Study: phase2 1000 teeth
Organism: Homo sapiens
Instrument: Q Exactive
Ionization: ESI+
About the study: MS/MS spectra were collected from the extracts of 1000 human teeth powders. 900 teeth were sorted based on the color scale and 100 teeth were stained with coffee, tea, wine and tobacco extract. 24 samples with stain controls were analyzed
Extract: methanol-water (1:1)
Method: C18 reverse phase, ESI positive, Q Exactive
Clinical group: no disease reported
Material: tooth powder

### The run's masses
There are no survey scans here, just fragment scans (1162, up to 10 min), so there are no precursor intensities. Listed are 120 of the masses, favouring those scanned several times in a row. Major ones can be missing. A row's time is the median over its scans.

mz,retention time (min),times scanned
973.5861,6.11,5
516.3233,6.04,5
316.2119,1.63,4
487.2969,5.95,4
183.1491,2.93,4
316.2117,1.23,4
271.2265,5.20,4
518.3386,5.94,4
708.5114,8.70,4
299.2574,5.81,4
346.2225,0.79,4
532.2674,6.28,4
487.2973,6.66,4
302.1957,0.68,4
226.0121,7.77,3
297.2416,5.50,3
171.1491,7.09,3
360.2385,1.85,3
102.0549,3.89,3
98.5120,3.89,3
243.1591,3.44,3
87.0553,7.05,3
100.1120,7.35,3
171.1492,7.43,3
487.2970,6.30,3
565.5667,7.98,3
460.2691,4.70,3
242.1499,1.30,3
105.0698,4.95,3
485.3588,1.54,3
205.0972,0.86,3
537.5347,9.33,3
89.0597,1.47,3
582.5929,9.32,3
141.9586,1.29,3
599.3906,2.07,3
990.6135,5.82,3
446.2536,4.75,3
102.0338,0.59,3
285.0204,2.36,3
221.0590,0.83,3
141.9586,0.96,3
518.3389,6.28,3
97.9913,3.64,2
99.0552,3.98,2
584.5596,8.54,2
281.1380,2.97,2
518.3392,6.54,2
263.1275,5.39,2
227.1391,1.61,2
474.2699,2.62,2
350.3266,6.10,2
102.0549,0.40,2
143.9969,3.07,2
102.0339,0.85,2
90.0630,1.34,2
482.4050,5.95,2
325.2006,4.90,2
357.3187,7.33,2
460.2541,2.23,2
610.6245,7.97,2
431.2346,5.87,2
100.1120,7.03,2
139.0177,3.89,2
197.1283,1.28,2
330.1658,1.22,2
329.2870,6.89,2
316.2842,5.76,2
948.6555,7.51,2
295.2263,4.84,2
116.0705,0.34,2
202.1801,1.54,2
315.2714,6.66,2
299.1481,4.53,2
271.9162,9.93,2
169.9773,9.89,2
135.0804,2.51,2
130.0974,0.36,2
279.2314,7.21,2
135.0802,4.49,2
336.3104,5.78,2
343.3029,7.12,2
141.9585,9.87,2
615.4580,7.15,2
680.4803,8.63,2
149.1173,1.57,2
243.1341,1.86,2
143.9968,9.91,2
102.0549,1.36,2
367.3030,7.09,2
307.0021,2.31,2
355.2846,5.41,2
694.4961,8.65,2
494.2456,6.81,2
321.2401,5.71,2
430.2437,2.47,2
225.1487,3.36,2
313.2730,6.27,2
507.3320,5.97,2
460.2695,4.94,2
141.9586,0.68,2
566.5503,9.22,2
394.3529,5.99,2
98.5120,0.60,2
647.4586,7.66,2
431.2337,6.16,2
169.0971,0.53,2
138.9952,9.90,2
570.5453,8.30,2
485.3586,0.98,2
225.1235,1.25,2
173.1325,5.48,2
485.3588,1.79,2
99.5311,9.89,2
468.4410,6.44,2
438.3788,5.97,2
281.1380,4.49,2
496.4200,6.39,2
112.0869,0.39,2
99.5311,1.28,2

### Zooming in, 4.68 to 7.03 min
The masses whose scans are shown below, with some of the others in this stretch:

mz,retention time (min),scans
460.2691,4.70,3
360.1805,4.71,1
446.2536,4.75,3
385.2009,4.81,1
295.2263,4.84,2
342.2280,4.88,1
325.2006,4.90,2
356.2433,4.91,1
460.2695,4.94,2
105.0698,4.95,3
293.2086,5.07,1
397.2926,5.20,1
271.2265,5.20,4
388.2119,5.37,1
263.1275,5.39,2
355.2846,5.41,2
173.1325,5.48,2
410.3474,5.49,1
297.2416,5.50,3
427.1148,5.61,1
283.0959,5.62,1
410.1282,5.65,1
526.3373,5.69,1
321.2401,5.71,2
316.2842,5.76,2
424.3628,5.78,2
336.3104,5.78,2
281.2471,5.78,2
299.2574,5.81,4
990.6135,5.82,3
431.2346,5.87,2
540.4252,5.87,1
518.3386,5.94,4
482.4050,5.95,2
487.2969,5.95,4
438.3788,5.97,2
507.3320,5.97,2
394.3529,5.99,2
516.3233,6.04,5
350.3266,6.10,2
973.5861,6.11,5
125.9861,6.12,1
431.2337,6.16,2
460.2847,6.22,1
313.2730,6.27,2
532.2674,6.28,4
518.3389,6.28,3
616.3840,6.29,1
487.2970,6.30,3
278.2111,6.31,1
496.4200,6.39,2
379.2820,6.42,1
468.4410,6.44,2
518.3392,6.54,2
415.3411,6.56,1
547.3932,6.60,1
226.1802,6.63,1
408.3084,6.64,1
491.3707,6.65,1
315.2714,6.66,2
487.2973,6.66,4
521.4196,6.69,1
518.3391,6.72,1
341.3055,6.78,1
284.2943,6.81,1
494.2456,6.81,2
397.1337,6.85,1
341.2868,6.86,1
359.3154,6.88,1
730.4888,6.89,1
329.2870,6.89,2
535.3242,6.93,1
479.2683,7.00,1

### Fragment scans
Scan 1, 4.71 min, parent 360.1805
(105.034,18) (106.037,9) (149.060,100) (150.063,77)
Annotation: Ion formula probably C20H26NO5+.
Peaks: 105.034 = C7H5O+; 149.060 = C9H9O2+

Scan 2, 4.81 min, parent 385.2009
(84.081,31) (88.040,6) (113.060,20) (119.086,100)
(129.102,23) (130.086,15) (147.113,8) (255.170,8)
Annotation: Small ions: 147.113 C6H15N2O2+, 130.086 C6H12NO2+, 129.102 C6H13N2O+, 119.086 C9H11+, 113.060 C6H9O2+, 88.040 C3H6NO2+, 84.081 C5H10N+.

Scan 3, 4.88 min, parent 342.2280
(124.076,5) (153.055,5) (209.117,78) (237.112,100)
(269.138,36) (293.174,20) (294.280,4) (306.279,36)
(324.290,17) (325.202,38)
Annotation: C18H32NO5+; most likely C18H28O5 as [M+NH4]+. No structure assigned.
Peaks: 153.055 = C8H9O3+; 209.117 = C12H17O3+; 269.138 = C14H21O5+ (C4H11N lost); 293.174 = C17H25O4+; 325.202 = C18H29O5+ (NH3 lost)

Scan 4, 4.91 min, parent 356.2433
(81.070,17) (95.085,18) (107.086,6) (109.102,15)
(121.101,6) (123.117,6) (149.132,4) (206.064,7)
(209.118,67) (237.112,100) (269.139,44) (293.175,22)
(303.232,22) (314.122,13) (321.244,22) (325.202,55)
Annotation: C19H34NO5+; most likely C19H30O5 as [M+NH4]+. No structure assigned. A better scan would help confirm this.
Peaks: 81.070 = C6H9+; 95.085 = C7H11+; 107.086 = C8H11+; 109.102 = C8H13+; 121.101 = C9H13+; 123.117 = C9H15+; 149.132 = C11H17+; 209.118 = C12H17O3+; 269.139 = C14H21O5+ (C5H13N lost); 293.175 = C17H25O4+; 325.202 = C18H29O5+ (CH5N lost)

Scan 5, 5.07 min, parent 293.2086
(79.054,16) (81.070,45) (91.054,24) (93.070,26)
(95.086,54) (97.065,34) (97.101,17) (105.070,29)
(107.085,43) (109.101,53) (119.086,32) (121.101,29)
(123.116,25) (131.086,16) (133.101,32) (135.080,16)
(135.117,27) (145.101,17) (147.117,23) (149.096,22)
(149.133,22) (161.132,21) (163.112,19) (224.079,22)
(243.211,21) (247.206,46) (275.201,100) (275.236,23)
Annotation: Small ions: 123.116 C9H15+, 109.101 C8H13+, 97.101 C7H13+, 97.065 C6H9O+, 95.086 C7H11+, 93.070 C7H9+, 91.054 C7H7+, 81.070 C6H9+, 79.054 C6H7+.

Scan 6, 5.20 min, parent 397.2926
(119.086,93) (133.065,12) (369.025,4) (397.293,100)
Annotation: Tentatively the lipid MG 18:0;O (C21H42O5, [M+Na]+). This ion alone may not settle the call.
Peaks: 119.086 = C9H11+; 133.065 = C9H9O+; 397.293 = C21H42NaO5+ precursor

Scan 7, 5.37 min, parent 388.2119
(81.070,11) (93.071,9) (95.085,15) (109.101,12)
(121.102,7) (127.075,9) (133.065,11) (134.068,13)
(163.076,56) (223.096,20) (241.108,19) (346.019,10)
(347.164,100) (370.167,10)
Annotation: Ion formula probably C22H30NO5+. A better scan would help confirm this.
Peaks: 81.070 = C6H9+; 93.071 = C7H9+; 95.085 = C7H11+; 109.101 = C8H13+; 121.102 = C9H13+; 127.075 = C7H11O2+; 133.065 = C9H9O+; 163.076 = C10H11O2+; 223.096 = C12H15O4+; 241.108 = C12H17O5+

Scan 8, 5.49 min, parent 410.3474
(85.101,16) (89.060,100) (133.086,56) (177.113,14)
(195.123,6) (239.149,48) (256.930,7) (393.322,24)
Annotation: [M+NH4]+ of C21H44O6; a weak lead is 2-[2-[2-[2-(2-undecoxyethoxy)ethoxy]ethoxy]ethoxy]ethanol, CCCCCCCCCCCOCCOCCOCCOCCOCCO or something close to it. Class: Organooxygen compounds.
Peaks: 85.101 = C6H13+; 195.123 = C8H19O5+; 239.149 = C10H23O6+; 393.322 = C21H45O6+ (NH3 lost)

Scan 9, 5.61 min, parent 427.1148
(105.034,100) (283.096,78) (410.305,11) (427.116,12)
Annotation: Tentatively Glyceryl tribenzoate, O=C(OCC(COC(=O)c1ccccc1)OC(=O)c1ccccc1)c1ccccc1 (C24H20O6, [M+Na]+). Class: Benzene and substituted derivatives.
Peaks: 105.034 = C7H5O+; 283.096 = C17H15O4+; 427.116 = C24H20NaO6+ precursor
Candidates for C24H20O6 [M+Na]+, with the chance of each: 0.56 Glyceryl tribenzoate, O=C(OCC(COC(=O)c1ccccc1)OC(=O)c1ccccc1)c1ccccc1; 0.06 CC1=C(C)C(=O)C(COC(=O)c2ccccc2)=C(COC(=O)c2ccccc2)C1=O; 0.04 3,3-dibenzoyloxypropyl benzoate, O=C(OCCC(OC(=O)c1ccccc1)OC(=O)c1ccccc1)c1ccccc1; 0.34 other

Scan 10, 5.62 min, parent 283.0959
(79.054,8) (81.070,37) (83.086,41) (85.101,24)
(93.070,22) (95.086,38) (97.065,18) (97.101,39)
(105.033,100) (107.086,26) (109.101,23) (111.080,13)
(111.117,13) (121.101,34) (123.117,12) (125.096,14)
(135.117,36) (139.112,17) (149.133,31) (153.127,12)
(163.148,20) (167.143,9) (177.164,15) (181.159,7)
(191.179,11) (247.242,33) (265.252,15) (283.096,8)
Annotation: Ion formula probably C17H15O4+.

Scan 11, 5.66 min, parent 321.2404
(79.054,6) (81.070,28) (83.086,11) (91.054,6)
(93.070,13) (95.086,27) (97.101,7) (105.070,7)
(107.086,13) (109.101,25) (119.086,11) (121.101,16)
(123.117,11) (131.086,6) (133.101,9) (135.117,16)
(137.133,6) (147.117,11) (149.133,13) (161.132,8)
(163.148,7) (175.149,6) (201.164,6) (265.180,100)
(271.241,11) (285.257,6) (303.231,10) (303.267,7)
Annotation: C18H34NaO3+; most likely C18H34O3 as [M+Na]+. No structure assigned. This ion alone may not settle the call.
Peaks: 79.054 = C6H7+; 81.070 = C6H9+; 83.086 = C6H11+; 91.054 = C7H7+; 93.070 = C7H9+; 95.086 = C7H11+; 97.101 = C7H13+; 105.070 = C8H9+; 107.086 = C8H11+; 109.101 = C8H13+; 119.086 = C9H11+; 121.101 = C9H13+; 123.117 = C9H15+; 131.086 = C10H11+; 133.101 = C10H13+; 135.117 = C10H15+; 137.133 = C10H17+; 147.117 = C11H15+; 149.133 = C11H17+; 161.132 = C12H17+; 163.148 = C12H19+; 175.149 = C13H19+; 201.164 = C15H21+

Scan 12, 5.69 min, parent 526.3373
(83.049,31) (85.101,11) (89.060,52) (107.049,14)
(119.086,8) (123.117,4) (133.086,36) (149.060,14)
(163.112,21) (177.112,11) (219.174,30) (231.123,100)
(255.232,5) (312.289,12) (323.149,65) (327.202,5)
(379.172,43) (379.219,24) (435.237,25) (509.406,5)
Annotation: Ion formula probably C28H48NO8+.
Peaks: 83.049 = C5H7O+; 85.101 = C6H13+; 107.049 = C7H7O+; 119.086 = C9H11+; 123.117 = C9H15+; 149.060 = C9H9O2+; 163.112 = C11H15O+; 219.174 = C15H23O+; 231.123 = C11H19O5+; 255.232 = C16H31O2+; 312.289 = C19H38NO2+; 323.149 = C17H23O6+; 327.202 = C14H31O8+

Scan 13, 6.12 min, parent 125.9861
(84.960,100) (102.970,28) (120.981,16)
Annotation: Probably not a sample metabolite as such: calcium adduct ion, CaC3H4NO2+.

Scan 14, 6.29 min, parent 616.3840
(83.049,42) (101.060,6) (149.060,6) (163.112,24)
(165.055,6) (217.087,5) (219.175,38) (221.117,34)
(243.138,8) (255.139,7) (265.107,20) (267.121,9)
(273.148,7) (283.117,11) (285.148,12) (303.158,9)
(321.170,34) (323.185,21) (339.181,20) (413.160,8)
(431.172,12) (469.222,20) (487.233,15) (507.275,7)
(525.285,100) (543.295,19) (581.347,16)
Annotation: C35H54NO8+; most likely C35H50O8 as [M+NH4]+. No structure assigned.
Peaks: 83.049 = C5H7O+; 101.060 = C5H9O2+; 149.060 = C9H9O2+; 163.112 = C11H15O+; 165.055 = C9H9O3+; 217.087 = C13H13O3+; 219.175 = C15H23O+; 221.117 = C13H17O3+; 243.138 = C16H19O2+; 255.139 = C17H19O2+; 265.107 = C14H17O5+; 273.148 = C17H21O3+; 283.117 = C14H19O6+; 285.148 = C18H21O3+; 303.158 = C18H23O4+; 321.170 = C18H25O5+; 323.185 = C18H27O5+; 339.181 = C18H27O6+; 431.172 = C23H27O8+; 487.233 = C27H35O8+; 543.295 = C31H43O8+ (C4H11N lost); 581.347 = C35H49O7+ (H2O + NH3 lost)

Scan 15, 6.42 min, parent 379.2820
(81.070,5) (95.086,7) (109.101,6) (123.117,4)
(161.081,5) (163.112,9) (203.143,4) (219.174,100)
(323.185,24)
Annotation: Ion formula probably C23H39O4+.
Peaks: 81.070 = C6H9+; 95.086 = C7H11+; 109.101 = C8H13+; 123.117 = C9H15+; 161.081 = C7H13O4+; 163.112 = C11H15O+; 203.143 = C14H19O+; 219.174 = C15H23O+

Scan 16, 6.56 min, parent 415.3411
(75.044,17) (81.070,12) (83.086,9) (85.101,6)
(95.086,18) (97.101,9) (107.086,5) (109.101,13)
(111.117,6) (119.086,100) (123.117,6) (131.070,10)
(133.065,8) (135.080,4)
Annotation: Composition C24H47O5+; not identified further. A better scan would help confirm this.
Peaks: 75.044 = C3H7O2+; 81.070 = C6H9+; 83.086 = C6H11+; 85.101 = C6H13+; 95.086 = C7H11+; 97.101 = C7H13+; 107.086 = C8H11+; 109.101 = C8H13+; 111.117 = C8H15+; 119.086 = C9H11+; 123.117 = C9H15+; 131.070 = C6H11O3+; 133.065 = C9H9O+; 135.080 = C9H11O+

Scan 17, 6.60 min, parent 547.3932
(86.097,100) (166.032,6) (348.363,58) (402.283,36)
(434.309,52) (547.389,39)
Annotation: Small ions: 86.097 C5H12N+. Formula candidates: C32H55N2O3S+ 0.11.

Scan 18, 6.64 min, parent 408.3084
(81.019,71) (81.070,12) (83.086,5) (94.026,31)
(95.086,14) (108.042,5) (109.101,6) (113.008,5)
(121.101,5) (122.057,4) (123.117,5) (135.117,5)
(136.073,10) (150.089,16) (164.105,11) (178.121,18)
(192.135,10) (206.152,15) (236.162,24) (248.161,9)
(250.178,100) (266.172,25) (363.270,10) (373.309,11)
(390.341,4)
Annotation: Small ions: 123.117 C9H15+, 109.101 C8H13+, 95.086 C7H11+, 83.086 C6H11+, 81.070 C6H9+.

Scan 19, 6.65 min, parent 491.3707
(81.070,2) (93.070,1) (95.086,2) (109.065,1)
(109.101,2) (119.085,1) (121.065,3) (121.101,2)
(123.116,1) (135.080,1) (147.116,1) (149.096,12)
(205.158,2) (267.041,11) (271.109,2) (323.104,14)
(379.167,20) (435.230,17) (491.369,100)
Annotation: Ion formula probably C28H52NaO5+. A better scan would help confirm this.

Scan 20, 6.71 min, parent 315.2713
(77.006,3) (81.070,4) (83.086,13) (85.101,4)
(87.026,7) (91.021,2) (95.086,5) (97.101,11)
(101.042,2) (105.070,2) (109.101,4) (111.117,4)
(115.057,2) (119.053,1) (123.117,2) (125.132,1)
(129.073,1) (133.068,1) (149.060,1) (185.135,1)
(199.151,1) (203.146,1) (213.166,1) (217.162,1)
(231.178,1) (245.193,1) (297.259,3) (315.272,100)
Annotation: C19H39OS+; most likely C19H38OS as [M+H]+. No structure assigned.
Peaks: 77.006 = C2H5OS+; 81.070 = C6H9+; 83.086 = C6H11+; 85.101 = C6H13+; 87.026 = C4H7S+; 91.021 = C3H7OS+; 95.086 = C7H11+; 97.101 = C7H13+; 101.042 = C5H9S+; 109.101 = C8H13+; 111.117 = C8H15+; 115.057 = C6H11S+; 119.053 = C5H11OS+; 123.117 = C9H15+; 125.132 = C9H17+; 129.073 = C7H13S+; 133.068 = C6H13OS+; 185.135 = C11H21S+; 199.151 = C12H23S+; 203.146 = C11H23OS+; 213.166 = C13H25S+; 217.162 = C12H25OS+ (C7H14 lost); 231.178 = C13H27OS+ (C6H12 lost); 245.193 = C14H29OS+ (C5H10 lost); 315.272 = C19H39OS+ precursor

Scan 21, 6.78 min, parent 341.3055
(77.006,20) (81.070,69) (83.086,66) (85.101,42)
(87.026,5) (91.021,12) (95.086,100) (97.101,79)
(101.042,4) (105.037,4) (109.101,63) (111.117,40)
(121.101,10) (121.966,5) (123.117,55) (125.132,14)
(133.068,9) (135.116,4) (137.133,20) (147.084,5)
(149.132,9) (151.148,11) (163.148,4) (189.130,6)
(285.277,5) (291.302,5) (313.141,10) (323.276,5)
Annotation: Tentatively the lipid MG 18:0 (C21H42O4, [M+H-H2O]+).
Peaks: 81.070 = C6H9+; 83.086 = C6H11+; 85.101 = C6H13+; 95.086 = C7H11+; 97.101 = C7H13+; 109.101 = C8H13+; 111.117 = C8H15+; 121.101 = C9H13+; 123.117 = C9H15+; 125.132 = C9H17+; 135.116 = C10H15+; 137.133 = C10H17+; 149.132 = C11H17+; 151.148 = C11H19+; 163.148 = C12H19+

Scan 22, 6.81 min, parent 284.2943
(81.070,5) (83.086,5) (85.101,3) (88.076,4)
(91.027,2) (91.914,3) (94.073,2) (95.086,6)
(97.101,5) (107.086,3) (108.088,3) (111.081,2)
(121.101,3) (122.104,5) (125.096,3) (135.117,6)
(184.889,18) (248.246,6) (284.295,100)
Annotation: C18H38NO+; most likely C18H37NO as [M+H]+. No structure assigned.
Peaks: 81.070 = C6H9+; 83.086 = C6H11+; 85.101 = C6H13+; 88.076 = C4H10NO+; 95.086 = C7H11+; 97.101 = C7H13+; 107.086 = C8H11+; 111.081 = C7H11O+; 121.101 = C9H13+; 125.096 = C8H13O+; 135.117 = C10H15+; 284.295 = C18H38NO+ precursor

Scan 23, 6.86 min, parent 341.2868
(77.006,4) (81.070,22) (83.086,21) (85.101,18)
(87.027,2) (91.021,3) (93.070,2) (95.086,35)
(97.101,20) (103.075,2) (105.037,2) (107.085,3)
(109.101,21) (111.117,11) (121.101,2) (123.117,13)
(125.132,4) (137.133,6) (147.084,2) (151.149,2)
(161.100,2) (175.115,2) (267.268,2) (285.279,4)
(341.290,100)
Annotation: Formula candidates: C21H41OS+ 0.54. Assuming C21H41OS+: assigned ions: 267.268 C18H35O+, 175.115 C9H19OS+, 161.100 C8H17OS+, 151.149 C11H19+, 147.084 C7H15OS+, 137.133 C10H17+, 125.132 C9H17+, 123.117 C9H15+, 121.101 C9H13+, 111.117 C8H15+, 109.101 C8H13+, 107.085 C8H11+, 105.037 C4H9OS+, 97.101 C7H13+, 95.086 C7H11+, 93.070 C7H9+, 91.021 C3H7OS+, 87.027 C4H7S+, 85.101 C6H13+, 83.086 C6H11+, 81.070 C6H9+, 77.006 C2H5OS+.

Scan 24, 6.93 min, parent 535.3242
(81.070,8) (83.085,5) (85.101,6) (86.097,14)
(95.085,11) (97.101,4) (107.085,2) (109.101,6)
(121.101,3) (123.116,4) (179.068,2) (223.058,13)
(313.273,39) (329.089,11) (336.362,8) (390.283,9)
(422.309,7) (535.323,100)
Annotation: Small ions: 123.116 C9H15+, 121.101 C9H13+, 109.101 C8H13+, 97.101 C7H13+, 95.085 C7H11+, 86.097 C5H12N+, 85.101 C6H13+, 83.085 C6H11+, 81.070 C6H9+.

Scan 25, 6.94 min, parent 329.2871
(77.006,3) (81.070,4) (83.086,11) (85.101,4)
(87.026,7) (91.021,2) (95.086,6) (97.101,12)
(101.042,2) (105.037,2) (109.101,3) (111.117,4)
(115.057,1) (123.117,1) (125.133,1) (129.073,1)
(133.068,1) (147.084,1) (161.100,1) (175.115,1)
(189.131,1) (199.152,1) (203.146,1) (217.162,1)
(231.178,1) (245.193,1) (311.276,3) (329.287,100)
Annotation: C20H41OS+; most likely C20H40OS as [M+H]+. No structure assigned.
Peaks: 77.006 = C2H5OS+; 81.070 = C6H9+; 83.086 = C6H11+; 85.101 = C6H13+; 87.026 = C4H7S+; 91.021 = C3H7OS+; 95.086 = C7H11+; 97.101 = C7H13+; 101.042 = C5H9S+; 105.037 = C4H9OS+; 109.101 = C8H13+; 111.117 = C8H15+; 115.057 = C6H11S+; 123.117 = C9H15+; 125.133 = C9H17+; 129.073 = C7H13S+; 133.068 = C6H13OS+; 147.084 = C7H15OS+; 161.100 = C8H17OS+; 175.115 = C9H19OS+; 189.131 = C10H21OS+; 199.152 = C12H23S+; 203.146 = C11H23OS+; 217.162 = C12H25OS+; 231.178 = C13H27OS+ (C7H14 lost); 245.193 = C14H29OS+ (C6H12 lost); 311.276 = C20H39S+ (H2O lost); 329.287 = C20H41OS+ precursor

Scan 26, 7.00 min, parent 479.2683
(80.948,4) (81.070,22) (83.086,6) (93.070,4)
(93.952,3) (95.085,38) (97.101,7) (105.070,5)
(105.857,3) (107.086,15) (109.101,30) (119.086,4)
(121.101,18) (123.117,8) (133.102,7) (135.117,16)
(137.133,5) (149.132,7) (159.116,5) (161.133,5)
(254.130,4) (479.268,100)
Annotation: Ion formula probably C28H41NaO3P+. This ion alone may not settle the call.
Peaks: 81.070 = C6H9+; 83.086 = C6H11+; 93.070 = C7H9+; 95.085 = C7H11+; 97.101 = C7H13+; 105.070 = C8H9+; 107.086 = C8H11+; 109.101 = C8H13+; 119.086 = C9H11+; 121.101 = C9H13+; 123.117 = C9H15+; 133.102 = C10H13+; 135.117 = C10H15+; 137.133 = C10H17+; 149.132 = C11H17+; 159.116 = C12H15+; 161.133 = C12H17+; 479.268 = C28H41NaO3P+ precursor

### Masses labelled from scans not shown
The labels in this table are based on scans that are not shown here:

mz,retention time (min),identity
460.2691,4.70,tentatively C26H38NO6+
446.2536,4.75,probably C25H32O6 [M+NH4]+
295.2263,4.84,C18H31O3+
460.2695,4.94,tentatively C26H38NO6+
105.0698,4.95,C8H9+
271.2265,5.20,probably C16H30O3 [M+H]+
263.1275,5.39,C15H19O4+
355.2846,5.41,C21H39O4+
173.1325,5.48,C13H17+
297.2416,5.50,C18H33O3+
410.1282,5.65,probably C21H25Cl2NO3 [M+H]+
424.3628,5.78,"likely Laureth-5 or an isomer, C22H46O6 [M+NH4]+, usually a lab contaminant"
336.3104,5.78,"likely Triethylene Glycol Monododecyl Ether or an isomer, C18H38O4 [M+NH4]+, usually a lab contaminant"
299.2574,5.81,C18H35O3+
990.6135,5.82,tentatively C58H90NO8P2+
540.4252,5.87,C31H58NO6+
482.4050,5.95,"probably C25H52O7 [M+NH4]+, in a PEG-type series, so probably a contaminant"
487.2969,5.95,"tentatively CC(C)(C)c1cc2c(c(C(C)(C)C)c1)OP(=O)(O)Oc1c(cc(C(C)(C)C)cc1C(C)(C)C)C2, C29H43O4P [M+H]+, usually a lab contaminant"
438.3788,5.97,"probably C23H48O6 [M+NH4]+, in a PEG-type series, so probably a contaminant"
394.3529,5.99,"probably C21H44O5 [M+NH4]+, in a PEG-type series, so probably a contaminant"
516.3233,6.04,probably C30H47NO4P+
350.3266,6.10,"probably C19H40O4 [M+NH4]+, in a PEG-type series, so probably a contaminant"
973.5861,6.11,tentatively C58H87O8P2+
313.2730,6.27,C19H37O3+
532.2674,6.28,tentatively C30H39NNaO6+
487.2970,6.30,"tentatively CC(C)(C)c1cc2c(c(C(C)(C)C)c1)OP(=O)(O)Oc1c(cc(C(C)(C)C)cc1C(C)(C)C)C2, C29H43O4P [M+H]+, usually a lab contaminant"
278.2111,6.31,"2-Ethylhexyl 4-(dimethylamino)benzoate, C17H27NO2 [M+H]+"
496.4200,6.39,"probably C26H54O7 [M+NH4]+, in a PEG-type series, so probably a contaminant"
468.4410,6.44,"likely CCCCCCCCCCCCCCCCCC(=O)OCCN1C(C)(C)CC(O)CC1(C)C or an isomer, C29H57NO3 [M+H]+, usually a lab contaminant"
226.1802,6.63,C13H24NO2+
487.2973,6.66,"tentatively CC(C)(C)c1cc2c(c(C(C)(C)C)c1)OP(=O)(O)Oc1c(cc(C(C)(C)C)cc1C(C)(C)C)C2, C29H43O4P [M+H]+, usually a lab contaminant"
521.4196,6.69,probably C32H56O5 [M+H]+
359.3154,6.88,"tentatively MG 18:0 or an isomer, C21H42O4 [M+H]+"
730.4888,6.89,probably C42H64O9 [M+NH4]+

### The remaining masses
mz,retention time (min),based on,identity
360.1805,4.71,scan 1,tentatively C20H26NO5+
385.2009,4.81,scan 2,unlabelled
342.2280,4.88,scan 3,probably C18H28O5 [M+NH4]+
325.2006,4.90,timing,probably [M+H]+ of the molecule that gives 342.2280 (C18H28O5)
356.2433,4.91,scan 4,probably C19H30O5 [M+NH4]+
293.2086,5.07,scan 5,unlabelled
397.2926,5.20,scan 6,"tentatively MG 18:0;O, C21H42O5 [M+Na]+"
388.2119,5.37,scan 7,tentatively C22H30NO5+
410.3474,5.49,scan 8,"tentatively 2-[2-[2-[2-(2-undecoxyethoxy)ethoxy]ethoxy]ethoxy]ethanol or an isomer, C21H44O6 [M+NH4]+, usually a lab contaminant"
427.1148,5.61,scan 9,"tentatively Glyceryl tribenzoate, C24H20O6 [M+Na]+"
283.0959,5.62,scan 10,tentatively C17H15O4+
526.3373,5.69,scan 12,tentatively C28H48NO8+
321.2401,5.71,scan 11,probably C18H34O3 [M+Na]+
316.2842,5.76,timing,probably [M+NH4]+ of the molecule that gives 321.2401 (C18H34O3)
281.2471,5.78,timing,probably [M+H-H2O]+ of the molecule that gives 321.2401 (C18H34O3)
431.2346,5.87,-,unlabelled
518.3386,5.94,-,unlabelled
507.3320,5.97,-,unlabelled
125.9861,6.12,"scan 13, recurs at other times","probably a calcium adduct ion (perhaps background, or a peak's tail)"
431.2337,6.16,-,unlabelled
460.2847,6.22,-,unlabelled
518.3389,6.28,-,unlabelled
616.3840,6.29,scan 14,probably C35H50O8 [M+NH4]+
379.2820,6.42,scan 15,tentatively C23H39O4+
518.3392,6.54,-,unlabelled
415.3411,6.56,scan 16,probably C24H47O5+
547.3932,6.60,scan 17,unlabelled
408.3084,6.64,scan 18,unlabelled
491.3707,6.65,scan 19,tentatively C28H52NaO5+
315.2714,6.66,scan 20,probably C19H38OS [M+H]+
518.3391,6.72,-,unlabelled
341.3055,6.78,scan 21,"tentatively MG 18:0, C21H42O4 [M+H-H2O]+"
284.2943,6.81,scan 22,probably C18H37NO [M+H]+
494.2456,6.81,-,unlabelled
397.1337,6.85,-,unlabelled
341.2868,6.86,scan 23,unlabelled
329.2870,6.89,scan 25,probably C20H40OS [M+H]+
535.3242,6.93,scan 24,unlabelled
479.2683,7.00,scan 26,tentatively C28H41NaO3P+

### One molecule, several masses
- At 4.88 min, 2 masses probably come from one molecule, C18H28O5: 342.2280 [M+NH4]+ and 325.2006 [M+H]+.
- At 5.71 min, 3 masses probably come from one molecule, C18H34O3: 321.2401 [M+Na]+, 316.2842 [M+NH4]+ and 281.2471 [M+H-H2O]+.